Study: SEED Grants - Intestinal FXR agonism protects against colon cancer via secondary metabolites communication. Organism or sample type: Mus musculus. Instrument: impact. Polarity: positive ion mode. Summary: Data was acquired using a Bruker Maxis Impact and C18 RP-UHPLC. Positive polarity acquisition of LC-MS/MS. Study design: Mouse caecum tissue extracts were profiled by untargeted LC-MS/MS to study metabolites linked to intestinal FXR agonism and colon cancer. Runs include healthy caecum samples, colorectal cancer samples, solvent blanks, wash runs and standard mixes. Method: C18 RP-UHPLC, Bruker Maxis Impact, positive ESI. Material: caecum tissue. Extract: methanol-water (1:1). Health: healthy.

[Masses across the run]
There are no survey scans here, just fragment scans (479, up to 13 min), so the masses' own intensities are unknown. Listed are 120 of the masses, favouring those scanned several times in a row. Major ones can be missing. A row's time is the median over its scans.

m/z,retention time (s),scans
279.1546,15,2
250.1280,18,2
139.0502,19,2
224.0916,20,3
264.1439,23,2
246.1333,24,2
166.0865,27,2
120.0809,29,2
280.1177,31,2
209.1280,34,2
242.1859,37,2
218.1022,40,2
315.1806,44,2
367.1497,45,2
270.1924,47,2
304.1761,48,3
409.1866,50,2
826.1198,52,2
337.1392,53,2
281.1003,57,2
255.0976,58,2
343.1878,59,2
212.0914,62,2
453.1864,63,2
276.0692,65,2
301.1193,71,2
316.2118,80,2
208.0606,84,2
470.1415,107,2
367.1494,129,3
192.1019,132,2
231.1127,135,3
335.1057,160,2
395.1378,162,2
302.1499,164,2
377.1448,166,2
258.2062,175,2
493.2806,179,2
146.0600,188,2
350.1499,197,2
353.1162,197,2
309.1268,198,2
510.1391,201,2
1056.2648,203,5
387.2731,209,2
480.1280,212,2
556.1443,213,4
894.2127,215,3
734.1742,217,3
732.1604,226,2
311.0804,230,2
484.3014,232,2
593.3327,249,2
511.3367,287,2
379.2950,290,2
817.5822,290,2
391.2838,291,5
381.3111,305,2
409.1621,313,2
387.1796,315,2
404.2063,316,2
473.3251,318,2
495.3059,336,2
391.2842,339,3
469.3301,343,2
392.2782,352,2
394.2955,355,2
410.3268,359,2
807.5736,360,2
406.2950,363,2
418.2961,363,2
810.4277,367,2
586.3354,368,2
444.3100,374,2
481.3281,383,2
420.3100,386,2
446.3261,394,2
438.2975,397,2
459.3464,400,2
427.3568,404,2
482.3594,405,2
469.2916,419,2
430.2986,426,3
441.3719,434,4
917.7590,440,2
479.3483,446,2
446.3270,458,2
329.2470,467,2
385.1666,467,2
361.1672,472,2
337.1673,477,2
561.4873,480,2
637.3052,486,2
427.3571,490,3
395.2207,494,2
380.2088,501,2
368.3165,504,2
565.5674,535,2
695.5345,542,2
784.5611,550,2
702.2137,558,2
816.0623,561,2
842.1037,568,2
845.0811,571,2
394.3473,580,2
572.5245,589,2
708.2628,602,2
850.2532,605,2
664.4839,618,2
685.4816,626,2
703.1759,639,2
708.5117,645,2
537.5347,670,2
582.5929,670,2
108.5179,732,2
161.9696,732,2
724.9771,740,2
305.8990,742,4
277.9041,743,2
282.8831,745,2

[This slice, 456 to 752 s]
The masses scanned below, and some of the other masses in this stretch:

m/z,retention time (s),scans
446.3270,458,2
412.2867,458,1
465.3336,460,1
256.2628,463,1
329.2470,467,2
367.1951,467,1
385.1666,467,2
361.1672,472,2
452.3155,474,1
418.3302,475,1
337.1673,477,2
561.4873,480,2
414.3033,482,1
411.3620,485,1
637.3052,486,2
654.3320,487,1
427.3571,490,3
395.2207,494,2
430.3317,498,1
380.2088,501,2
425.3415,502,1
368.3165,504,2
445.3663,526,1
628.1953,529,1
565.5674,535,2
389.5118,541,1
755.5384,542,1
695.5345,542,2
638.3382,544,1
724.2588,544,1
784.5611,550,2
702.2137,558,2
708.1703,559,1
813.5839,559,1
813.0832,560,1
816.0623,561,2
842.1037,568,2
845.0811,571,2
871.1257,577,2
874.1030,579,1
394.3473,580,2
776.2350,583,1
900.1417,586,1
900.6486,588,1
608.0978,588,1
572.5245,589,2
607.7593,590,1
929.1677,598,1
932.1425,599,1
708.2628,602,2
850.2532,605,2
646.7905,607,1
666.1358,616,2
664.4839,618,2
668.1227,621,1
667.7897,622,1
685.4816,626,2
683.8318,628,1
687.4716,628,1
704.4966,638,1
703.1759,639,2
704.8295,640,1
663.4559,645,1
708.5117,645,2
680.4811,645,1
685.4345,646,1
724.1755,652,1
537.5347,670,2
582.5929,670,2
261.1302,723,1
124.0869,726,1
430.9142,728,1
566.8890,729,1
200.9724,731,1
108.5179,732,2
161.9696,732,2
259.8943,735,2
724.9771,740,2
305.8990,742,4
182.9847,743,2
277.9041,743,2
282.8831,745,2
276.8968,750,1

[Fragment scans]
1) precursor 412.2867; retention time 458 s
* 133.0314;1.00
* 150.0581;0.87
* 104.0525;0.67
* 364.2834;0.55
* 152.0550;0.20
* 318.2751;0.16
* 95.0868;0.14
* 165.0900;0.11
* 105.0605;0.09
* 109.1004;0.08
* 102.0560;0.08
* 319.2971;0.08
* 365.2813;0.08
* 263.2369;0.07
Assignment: A weak lead: FA 18:2 amide of methionine, C23H41NO3S, [M+H]+.
Annotated peaks: 104.0525 C4H10NS+ | 109.1004 C8H13+ | 133.0314 C5H9O2S+ | 150.0581 C5H12NO2S+ | 165.0900 C10H13O2+ | 263.2369 C18H31O+ | 364.2834 C22H38NO3+ (loss of CH4S)

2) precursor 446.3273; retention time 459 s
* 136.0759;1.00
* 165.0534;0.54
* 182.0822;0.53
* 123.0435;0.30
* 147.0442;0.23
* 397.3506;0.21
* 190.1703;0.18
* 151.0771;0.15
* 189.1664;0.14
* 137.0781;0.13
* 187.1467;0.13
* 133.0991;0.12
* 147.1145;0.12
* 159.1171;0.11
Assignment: Composition C27H44NO4+; not identified further.

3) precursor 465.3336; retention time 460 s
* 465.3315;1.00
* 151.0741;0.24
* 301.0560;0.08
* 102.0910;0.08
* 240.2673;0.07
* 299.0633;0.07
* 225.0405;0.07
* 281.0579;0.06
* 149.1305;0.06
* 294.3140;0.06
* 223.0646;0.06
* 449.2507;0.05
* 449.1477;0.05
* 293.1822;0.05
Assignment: Tentative composition C29H46NaO3+. This scan alone may not settle the call.

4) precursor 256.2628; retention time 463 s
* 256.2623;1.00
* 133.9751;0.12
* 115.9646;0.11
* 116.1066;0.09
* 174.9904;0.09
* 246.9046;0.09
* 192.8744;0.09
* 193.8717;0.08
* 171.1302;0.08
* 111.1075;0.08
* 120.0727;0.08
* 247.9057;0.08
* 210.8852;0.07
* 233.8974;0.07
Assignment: Tentative composition C16H34NO+.

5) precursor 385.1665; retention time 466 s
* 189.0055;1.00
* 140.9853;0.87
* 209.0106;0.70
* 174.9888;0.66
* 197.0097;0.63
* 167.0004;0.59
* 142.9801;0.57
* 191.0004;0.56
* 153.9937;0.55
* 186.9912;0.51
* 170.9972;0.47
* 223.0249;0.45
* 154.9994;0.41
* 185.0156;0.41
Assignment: Probably not a sample metabolite as such: nickel adduct ion, NiC14H35N2O4S+.

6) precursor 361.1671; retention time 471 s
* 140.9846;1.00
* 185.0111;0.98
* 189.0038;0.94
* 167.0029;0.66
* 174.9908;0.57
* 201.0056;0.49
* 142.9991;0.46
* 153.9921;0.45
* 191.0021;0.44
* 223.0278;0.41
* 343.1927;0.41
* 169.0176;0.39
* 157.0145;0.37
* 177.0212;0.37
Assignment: Reads as metal adduct ion.

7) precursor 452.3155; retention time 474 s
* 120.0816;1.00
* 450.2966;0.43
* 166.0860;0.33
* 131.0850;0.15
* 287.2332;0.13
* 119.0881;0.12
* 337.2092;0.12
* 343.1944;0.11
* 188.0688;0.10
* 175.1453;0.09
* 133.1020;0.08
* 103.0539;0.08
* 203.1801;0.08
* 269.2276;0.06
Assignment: Likely the lipid FA 20:4 amide of phenylalanine (C29H41NO3, [M+H]+). This scan alone may not settle the call.
Annotated peaks: 103.0539 C8H7+ | 120.0816 C8H10N+ | 131.0850 C10H11+ | 133.1020 C10H13+ | 166.0860 C9H12NO2+ | 203.1801 C15H23+

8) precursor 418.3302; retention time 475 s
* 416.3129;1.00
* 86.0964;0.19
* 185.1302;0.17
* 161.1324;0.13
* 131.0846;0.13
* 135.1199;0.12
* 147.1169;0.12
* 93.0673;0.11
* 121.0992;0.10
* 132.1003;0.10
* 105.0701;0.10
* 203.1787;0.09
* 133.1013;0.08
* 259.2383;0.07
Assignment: Ion C26H44NO3+, likely [M+H]+ of C26H43NO3; structure open.

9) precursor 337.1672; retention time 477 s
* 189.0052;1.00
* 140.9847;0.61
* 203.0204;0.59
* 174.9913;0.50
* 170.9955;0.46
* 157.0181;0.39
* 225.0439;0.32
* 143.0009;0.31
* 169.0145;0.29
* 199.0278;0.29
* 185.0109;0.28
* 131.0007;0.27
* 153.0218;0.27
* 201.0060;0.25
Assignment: Reads as metal adduct ion. This scan alone may not settle the call.

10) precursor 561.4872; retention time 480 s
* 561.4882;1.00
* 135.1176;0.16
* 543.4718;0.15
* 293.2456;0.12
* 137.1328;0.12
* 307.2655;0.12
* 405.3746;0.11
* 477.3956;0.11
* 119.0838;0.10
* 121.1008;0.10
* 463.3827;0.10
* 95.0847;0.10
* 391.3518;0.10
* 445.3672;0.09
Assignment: Tentative composition C36H65O4+.

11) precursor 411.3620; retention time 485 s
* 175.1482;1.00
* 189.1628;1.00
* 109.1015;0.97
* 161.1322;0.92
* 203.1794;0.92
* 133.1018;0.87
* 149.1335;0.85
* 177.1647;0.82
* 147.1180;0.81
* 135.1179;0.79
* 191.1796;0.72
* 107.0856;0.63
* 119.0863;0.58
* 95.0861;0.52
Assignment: Ion C29H47O+, likely [M+H]+ of C29H46O; structure open.
Ranked candidates for C29H46O [M+H]+: CC1(C)CCC2CCC3(C)C(=CCC4C5(C)CCC(=O)C(C)(C)C5CCC43C)C2C1 (29%) | CC1CCC2(C)CCC3(C)C(=CCC4C5(C)CCC(=O)C(C)C5CCC43C)C2C1C (3%) | something else (68%)
Annotated peaks: 95.0861 C7H11+ | 107.0856 C8H11+ | 109.1015 C8H13+ | 119.0863 C9H11+ | 133.1018 C10H13+ | 161.1322 C12H17+ | 175.1482 C13H19+ | 177.1647 C13H21+ | 189.1628 C14H21+ | 191.1796 C14H23+ | 203.1794 C15H23+

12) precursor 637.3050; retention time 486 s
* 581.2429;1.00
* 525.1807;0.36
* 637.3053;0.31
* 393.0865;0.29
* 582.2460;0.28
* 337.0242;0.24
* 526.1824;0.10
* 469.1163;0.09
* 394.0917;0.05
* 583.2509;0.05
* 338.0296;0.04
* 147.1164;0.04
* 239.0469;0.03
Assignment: Tentative composition C33H51O8P2+.
Ranked candidates for C33H50O8P2 [M+H]+: CC(C)(C)c1ccc(OP2(=O)OCC3(CO2)COP(=O)(Oc2ccc(C(C)(C)C)cc2C(C)(C)C)OC3)c(C(C)(C)C)c1 (47%) | something else (53%)
Annotated peaks: 337.0242 C11H15O8P2+ | 393.0865 C15H23O8P2+ | 469.1163 C21H27O8P2+ | 525.1807 C25H35O8P2+ | 581.2429 C29H43O8P2+ (loss of C4H8) | 637.3053 C33H51O8P2+ precursor

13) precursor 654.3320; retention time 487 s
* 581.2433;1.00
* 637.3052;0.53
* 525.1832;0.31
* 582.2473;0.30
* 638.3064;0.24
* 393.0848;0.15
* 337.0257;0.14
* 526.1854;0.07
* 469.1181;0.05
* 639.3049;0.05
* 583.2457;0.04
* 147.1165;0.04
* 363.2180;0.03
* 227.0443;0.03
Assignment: Tentative composition C33H54NO8P2+. The call may need more than this one scan.
Ranked candidates for C33H50O8P2 [M+NH4]+: CC(C)(C)c1ccc(OP2(=O)OCC3(CO2)COP(=O)(Oc2ccc(C(C)(C)C)cc2C(C)(C)C)OC3)c(C(C)(C)C)c1 (30%) | something else (70%)
Annotated peaks: 337.0257 C18H10O5P+ | 393.0848 C15H23O8P2+ | 469.1181 C21H27O8P2+ | 581.2433 C29H43O8P2+ (loss of C4H11N) | 637.3052 C33H51O8P2+ (loss of NH3)

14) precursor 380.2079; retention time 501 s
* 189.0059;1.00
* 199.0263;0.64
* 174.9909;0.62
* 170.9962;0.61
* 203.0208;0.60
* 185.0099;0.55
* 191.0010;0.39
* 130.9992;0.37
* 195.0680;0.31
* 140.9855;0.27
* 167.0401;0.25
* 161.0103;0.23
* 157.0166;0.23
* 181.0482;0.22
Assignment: Reads as metal adduct ion.

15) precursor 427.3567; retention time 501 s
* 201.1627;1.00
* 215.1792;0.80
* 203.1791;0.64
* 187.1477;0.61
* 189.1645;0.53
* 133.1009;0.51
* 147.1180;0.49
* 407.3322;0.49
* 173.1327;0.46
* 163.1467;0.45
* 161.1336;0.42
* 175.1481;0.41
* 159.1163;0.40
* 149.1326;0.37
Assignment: Candidate ion formulas, none certain: C29H47O2+, score 0.68. Under C29H47O2+: fragment formulas: 215.1792 C16H23+, 203.1791 C15H23+, 201.1627 C15H21+, 189.1645 C14H21+, 187.1477 C14H19+, 175.1481 C13H19+, 173.1327 C13H17+, 159.1163 C12H15+, 149.1326 C11H17+, 133.1009 C10H13+.

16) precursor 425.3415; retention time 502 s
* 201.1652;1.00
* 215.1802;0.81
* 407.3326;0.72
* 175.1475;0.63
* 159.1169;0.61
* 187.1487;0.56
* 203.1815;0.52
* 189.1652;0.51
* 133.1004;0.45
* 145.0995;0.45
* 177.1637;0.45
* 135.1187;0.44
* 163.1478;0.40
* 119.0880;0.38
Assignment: Composition C29H45O2+; not identified further.

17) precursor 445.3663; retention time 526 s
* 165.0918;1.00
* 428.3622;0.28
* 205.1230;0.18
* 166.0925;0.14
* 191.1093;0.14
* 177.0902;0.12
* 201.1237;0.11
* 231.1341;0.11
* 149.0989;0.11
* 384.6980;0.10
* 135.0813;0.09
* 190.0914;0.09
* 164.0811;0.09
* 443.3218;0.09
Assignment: Ion C29H49O3+, likely [M+H]+ of C29H48O3; structure open. Class: Prenol lipids.
Annotated peaks: 135.0813 C9H11O+ | 165.0918 C10H13O2+ | 177.0902 C11H13O2+ | 205.1230 C13H17O2+

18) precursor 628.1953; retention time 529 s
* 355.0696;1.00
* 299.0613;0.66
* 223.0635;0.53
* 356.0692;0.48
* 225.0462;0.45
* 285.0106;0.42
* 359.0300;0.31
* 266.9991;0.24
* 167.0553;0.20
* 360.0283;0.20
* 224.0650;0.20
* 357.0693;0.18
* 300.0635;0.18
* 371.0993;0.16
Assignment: Reads as siloxane background ion.

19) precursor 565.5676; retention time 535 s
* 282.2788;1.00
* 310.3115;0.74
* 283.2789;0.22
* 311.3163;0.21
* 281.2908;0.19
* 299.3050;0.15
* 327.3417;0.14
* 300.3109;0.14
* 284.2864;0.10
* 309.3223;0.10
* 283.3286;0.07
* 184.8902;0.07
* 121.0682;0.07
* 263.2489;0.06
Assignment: [M+H]+ of C36H72N2O2; probably N-[2-(hexadecanoylamino)ethyl]octadecanamide, CCCCCCCCCCCCCCCCCC(=O)NCCNC(=O)CCCCCCCCCCCCCCC or a near isomer. Class: Fatty Acyls. This scan alone may not settle the call.
Annotated peaks: 263.2489 C17H31N2+ | 282.2788 C18H36NO+ | 299.3050 C18H39N2O+ | 310.3115 C20H40NO+

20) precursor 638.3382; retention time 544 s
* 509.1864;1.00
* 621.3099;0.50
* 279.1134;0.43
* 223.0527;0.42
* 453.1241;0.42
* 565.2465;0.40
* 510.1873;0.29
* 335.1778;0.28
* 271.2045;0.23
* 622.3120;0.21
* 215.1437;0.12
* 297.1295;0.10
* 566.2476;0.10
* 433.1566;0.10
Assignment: [M+NH4]+ of C33H50O7P2; best candidate, uncertain: CC(C)(C)c1ccc(OP2OCC3(CO2)COP(=O)(Oc2ccc(C(C)(C)C)cc2C(C)(C)C)OC3)c(C(C)(C)C)c1.
Ranked candidates for C33H50O7P2 [M+NH4]+: CC(C)(C)c1ccc(OP2OCC3(CO2)COP(=O)(Oc2ccc(C(C)(C)C)cc2C(C)(C)C)OC3)c(C(C)(C)C)c1 (53%) | something else (47%)
Annotated peaks: 215.1437 C15H19O+ | 223.0527 C11H12O3P+ | 271.2045 C19H27O+ | 279.1134 C15H20O3P+ | 453.1241 C21H27O7P2+ | 509.1864 C25H35O7P2+ | 565.2465 C29H43O7P2+ (loss of C4H11N) | 621.3099 C33H51O7P2+ (loss of NH3)

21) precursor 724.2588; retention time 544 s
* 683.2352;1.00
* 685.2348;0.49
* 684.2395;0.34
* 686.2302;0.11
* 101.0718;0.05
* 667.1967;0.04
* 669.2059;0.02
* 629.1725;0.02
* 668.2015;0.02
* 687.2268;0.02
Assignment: Candidate ion formulas, none certain: C37H42NO14+, score 0.49.

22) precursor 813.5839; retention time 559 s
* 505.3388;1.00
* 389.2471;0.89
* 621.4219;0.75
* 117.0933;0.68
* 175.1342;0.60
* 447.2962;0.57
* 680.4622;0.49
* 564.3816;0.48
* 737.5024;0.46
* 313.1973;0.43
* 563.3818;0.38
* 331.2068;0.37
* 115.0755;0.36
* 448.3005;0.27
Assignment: Fragments with one fitting formula: 115.0755 C6H11O2+.

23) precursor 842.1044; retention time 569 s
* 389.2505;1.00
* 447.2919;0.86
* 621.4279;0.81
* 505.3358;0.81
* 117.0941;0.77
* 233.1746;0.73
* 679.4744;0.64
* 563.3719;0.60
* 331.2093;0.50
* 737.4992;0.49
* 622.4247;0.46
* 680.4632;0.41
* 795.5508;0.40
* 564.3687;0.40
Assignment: No annotation.

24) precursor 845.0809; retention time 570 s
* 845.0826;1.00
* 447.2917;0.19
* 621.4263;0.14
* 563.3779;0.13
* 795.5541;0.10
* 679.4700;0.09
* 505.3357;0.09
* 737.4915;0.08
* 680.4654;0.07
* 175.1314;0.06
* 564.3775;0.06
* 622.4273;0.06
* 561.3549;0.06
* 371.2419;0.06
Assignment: No annotation.

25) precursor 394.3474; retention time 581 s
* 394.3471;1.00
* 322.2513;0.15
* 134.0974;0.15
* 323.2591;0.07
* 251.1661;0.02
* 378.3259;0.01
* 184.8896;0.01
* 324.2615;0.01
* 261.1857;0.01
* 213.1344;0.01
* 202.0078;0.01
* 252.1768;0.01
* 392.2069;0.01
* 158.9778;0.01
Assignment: [M+H]+ of C28H43N; probably DODPA, CC(C)(C)CC(C)(C)c1ccc(Nc2ccc(C(C)(C)CC(C)(C)C)cc2)cc1 or a near isomer. Class: Benzene and substituted derivatives. This scan alone may not settle the call.
Ranked candidates for C28H43N [M+H]+: DODPA, CC(C)(C)CC(C)(C)c1ccc(Nc2ccc(C(C)(C)CC(C)(C)C)cc2)cc1 (43%) | CCCCCC(C)(C)c1ccc(Nc2ccc(C(C)(C)CCCCC)cc2)cc1 (9%) | CCCC(C)C(C)(C)c1ccc(Nc2ccc(C(C)(C)C(C)CCC)cc2)cc1 (3%) | something else (45%)
Annotated peaks: 322.2513 C23H32N+ (loss of C5H12) | 323.2591 C23H33N+• | 394.3471 C28H44N+ precursor

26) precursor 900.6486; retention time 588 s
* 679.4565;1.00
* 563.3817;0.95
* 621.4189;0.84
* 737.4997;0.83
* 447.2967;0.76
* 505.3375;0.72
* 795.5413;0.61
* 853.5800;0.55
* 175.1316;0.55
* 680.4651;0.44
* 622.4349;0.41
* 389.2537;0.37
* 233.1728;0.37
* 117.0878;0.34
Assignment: No annotation.

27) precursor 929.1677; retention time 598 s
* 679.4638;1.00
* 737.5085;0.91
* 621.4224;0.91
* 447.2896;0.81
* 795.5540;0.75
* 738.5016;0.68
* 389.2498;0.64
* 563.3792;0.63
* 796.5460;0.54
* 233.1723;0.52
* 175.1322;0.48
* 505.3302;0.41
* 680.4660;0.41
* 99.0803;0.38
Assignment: Fragments with one fitting formula: 99.0803 C6H11O+.

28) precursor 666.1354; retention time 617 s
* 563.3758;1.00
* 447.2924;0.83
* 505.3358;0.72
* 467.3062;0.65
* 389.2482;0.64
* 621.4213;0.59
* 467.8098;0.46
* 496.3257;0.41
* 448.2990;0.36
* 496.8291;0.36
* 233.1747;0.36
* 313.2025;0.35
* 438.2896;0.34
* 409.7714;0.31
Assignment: No confident match or formula.

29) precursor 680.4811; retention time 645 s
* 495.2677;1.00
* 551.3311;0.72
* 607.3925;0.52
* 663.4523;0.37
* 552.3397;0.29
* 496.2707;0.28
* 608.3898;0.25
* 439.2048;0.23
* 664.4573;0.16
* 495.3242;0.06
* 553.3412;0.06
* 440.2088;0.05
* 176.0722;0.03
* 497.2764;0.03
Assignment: Likely Tris(2,4-di-tert-butylphenyl)phosphate, CC(C)(C)c1ccc(OP(=O)(Oc2ccc(C(C)(C)C)cc2C(C)(C)C)Oc2ccc(C(C)(C)C)cc2C(C)(C)C)c(C(C)(C)C)c1 (C42H63O4P, [M+NH4]+). Class: Organic phosphoric acids and derivatives.
Ranked candidates for C42H63O4P [M+NH4]+: Tris(2,4-di-tert-butylphenyl)phosphate, CC(C)(C)c1ccc(OP(=O)(Oc2ccc(C(C)(C)C)cc2C(C)(C)C)Oc2ccc(C(C)(C)C)cc2C(C)(C)C)c(C(C)(C)C)c1 (80%) | something else (20%)
Annotated peaks: 439.2048 C26H32O4P+ | 495.2677 C30H40O4P+ | 607.3925 C38H56O4P+ (loss of C4H11N) | 663.4523 C42H64O4P+ (loss of NH3)

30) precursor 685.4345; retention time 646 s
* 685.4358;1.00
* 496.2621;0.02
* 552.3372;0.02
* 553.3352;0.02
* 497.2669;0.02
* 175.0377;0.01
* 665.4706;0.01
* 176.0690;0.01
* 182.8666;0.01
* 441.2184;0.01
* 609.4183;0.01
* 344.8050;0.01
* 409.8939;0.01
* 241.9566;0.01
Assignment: Elutes with scan 29, and together they fit one molecule, C42H63O4P, as [M+NH4]+ there and [M+Na]+ here. The ion is then C42H63NaO4P+.

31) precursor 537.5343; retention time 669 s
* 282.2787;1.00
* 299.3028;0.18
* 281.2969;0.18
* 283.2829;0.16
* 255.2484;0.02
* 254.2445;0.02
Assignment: Ion C34H69N2O2+, likely [M+H]+ of C34H68N2O2; structure open. This scan alone may not settle the call.
Ranked candidates for C34H68N2O2 [M+H]+: N-[2-(hexadecanoylamino)ethyl]hexadecanamide, CCCCCCCCCCCCCCCC(=O)NCCNC(=O)CCCCCCCCCCCCCCC (45%) | something else (55%)
Annotated peaks: 282.2787 C18H36NO+

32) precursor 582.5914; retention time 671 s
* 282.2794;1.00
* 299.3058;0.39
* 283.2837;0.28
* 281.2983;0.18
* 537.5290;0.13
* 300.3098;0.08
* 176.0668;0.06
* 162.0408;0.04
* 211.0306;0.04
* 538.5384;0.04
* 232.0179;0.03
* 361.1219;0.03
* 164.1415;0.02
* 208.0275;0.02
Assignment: Tentatively N-[2-(hexadecanoylamino)ethyl]octadecanamide, CCCCCCCCCCCCCCCCCC(=O)NCCNC(=O)CCCCCCCCCCCCCCC or a related isomer (C36H72N2O2, [M+NH4]+). This scan alone may not settle the call.
Annotated peaks: 282.2794 C18H36NO+ | 299.3058 C18H39N2O+

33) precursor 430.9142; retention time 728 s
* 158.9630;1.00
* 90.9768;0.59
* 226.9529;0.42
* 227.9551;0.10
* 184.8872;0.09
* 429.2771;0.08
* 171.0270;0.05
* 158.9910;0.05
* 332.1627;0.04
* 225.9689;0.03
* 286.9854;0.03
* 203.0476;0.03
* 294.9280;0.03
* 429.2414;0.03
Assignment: Reads as salt cluster ion.

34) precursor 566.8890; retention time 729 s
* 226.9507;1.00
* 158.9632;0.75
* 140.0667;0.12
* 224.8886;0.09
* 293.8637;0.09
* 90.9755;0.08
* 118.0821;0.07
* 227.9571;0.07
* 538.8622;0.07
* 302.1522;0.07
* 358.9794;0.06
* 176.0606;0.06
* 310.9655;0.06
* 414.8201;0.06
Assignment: Reads as salt cluster ion.

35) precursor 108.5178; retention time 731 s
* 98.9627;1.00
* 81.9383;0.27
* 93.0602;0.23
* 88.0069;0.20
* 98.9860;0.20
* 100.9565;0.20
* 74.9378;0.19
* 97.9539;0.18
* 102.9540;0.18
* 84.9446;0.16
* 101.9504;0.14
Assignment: Reads as inorganic or metal-containing ion.

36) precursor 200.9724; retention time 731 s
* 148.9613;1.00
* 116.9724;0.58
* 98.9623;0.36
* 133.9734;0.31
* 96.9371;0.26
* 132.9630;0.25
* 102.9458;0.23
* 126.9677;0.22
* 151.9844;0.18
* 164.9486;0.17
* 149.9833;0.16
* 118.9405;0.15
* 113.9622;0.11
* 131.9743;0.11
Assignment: Reads as inorganic or metal-containing ion.

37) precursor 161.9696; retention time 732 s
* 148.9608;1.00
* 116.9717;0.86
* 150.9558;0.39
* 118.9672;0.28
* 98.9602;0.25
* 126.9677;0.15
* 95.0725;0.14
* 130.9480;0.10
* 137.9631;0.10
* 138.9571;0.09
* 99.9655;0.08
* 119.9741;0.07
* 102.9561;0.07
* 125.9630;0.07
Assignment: Reads as inorganic or metal-containing ion.

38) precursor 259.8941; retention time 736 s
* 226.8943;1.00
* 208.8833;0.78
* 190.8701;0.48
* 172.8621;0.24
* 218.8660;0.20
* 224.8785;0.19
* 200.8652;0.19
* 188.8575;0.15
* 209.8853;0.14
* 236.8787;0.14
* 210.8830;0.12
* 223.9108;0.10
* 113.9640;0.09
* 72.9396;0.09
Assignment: Reads as inorganic or metal-containing ion.

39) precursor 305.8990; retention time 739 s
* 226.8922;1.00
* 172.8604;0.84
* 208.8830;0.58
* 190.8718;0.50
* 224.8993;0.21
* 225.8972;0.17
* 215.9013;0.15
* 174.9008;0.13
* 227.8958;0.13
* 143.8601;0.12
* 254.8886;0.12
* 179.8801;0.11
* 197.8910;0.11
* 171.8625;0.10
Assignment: Reads as inorganic or metal-containing ion.

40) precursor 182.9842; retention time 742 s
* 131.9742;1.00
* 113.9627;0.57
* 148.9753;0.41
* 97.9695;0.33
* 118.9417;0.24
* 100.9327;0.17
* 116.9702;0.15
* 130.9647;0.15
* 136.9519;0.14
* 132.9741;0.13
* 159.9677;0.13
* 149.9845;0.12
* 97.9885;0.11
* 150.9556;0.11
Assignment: Reads as inorganic or metal-containing ion.

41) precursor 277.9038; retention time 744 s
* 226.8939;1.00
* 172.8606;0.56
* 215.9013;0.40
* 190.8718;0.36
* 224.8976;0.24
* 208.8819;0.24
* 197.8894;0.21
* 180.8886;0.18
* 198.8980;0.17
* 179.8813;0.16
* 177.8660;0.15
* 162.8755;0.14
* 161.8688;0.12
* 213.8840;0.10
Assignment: Reads as inorganic or metal-containing ion.

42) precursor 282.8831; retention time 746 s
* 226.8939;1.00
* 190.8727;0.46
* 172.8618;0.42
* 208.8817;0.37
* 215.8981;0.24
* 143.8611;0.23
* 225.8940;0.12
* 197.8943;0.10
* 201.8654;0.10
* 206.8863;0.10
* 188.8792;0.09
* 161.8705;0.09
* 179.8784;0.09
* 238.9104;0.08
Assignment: Reads as inorganic or metal-containing ion.

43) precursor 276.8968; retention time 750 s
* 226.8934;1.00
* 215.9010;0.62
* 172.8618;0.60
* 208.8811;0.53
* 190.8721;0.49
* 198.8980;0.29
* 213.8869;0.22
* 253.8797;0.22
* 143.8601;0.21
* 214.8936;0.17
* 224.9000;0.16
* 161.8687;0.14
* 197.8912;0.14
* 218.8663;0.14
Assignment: Reads as inorganic or metal-containing ion.

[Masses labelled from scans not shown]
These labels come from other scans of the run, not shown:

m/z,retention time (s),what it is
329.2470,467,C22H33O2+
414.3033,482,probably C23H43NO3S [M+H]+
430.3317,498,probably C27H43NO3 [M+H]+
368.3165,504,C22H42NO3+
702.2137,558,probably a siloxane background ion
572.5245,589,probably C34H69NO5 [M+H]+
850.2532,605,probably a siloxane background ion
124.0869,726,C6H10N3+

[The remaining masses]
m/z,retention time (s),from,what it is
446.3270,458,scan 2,probably C27H44NO4+
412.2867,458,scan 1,"tentatively FA 18:2 amide of methionine, C23H41NO3S [M+H]+"
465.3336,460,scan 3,tentatively C29H46NaO3+
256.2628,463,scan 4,tentatively C16H34NO+
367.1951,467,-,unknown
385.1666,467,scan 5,probably a nickel adduct ion
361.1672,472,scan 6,probably a metal adduct ion
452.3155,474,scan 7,"likely FA 20:4 amide of phenylalanine, C29H41NO3 [M+H]+"
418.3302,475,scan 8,probably C26H43NO3 [M+H]+
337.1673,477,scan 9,probably a metal adduct ion
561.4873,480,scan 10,tentatively C36H65O4+
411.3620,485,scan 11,probably C29H46O [M+H]+
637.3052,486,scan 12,tentatively C33H51O8P2+
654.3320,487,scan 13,tentatively C33H54NO8P2+
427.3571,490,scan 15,unknown
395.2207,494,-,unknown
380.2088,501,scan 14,probably a metal adduct ion
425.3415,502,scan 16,probably C29H45O2+
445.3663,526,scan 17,probably C29H48O3 [M+H]+
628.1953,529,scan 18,probably a siloxane background ion
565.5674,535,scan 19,"likely N-[2-(hexadecanoylamino)ethyl]octadecanamide or an isomer, C36H72N2O2 [M+H]+, usually a lab contaminant"
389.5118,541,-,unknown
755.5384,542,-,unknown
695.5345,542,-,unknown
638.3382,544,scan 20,"tentatively CC(C)(C)c1ccc(OP2OCC3(CO2)COP(=O)(Oc2ccc(C(C)(C)C)cc2C(C)(C)C)OC3)c(C(C)(C)C)c1, C33H50O7P2 [M+NH4]+, usually a lab contaminant"
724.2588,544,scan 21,unknown
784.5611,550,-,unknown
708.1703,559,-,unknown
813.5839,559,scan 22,unknown
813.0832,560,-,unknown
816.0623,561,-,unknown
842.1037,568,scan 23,unknown
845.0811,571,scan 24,unknown
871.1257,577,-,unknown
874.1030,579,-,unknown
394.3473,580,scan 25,"likely DODPA or an isomer, C28H43N [M+H]+, usually a lab contaminant"
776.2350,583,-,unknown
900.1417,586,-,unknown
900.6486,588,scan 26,unknown
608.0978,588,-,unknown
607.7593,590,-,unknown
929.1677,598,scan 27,unknown
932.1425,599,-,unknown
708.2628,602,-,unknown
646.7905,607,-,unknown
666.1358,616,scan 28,unknown
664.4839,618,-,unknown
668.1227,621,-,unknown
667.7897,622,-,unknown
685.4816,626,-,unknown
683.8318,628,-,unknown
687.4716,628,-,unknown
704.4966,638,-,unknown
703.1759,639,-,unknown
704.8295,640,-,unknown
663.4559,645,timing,"probably [M+H]+ of the molecule that gives 680.4811 (likely Tris(2,4-di-tert-butylphenyl)phosphate), usually a lab contaminant"
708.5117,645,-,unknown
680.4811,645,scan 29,"likely Tris(2,4-di-tert-butylphenyl)phosphate, C42H63O4P [M+NH4]+, usually a lab contaminant"
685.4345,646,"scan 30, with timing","probably [M+Na]+ of the molecule that gives 680.4811 (likely Tris(2,4-di-tert-butylphenyl)phosphate), usually a lab contaminant"
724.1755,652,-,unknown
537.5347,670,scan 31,probably C34H68N2O2 [M+H]+
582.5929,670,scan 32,"tentatively N-[2-(hexadecanoylamino)ethyl]octadecanamide or an isomer, C36H72N2O2 [M+NH4]+, usually a lab contaminant"
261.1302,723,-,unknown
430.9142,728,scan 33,probably a salt cluster ion
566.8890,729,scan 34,probably a salt cluster ion
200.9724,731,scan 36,probably an inorganic or metal-containing ion
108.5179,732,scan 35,probably an inorganic or metal-containing ion
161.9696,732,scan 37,probably an inorganic or metal-containing ion
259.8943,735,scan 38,probably an inorganic or metal-containing ion
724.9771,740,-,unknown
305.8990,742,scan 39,probably an inorganic or metal-containing ion
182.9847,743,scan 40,probably an inorganic or metal-containing ion
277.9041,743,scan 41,probably an inorganic or metal-containing ion
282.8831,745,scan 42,probably an inorganic or metal-containing ion
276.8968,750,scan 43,probably an inorganic or metal-containing ion

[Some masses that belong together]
- At 645 s, 3 masses probably come from one molecule, likely Tris(2,4-di-tert-butylphenyl)phosphate (C42H63O4P), usually a lab contaminant: 680.4811 [M+NH4]+, 663.4559 [M+H]+ and 685.4345 [M+Na]+.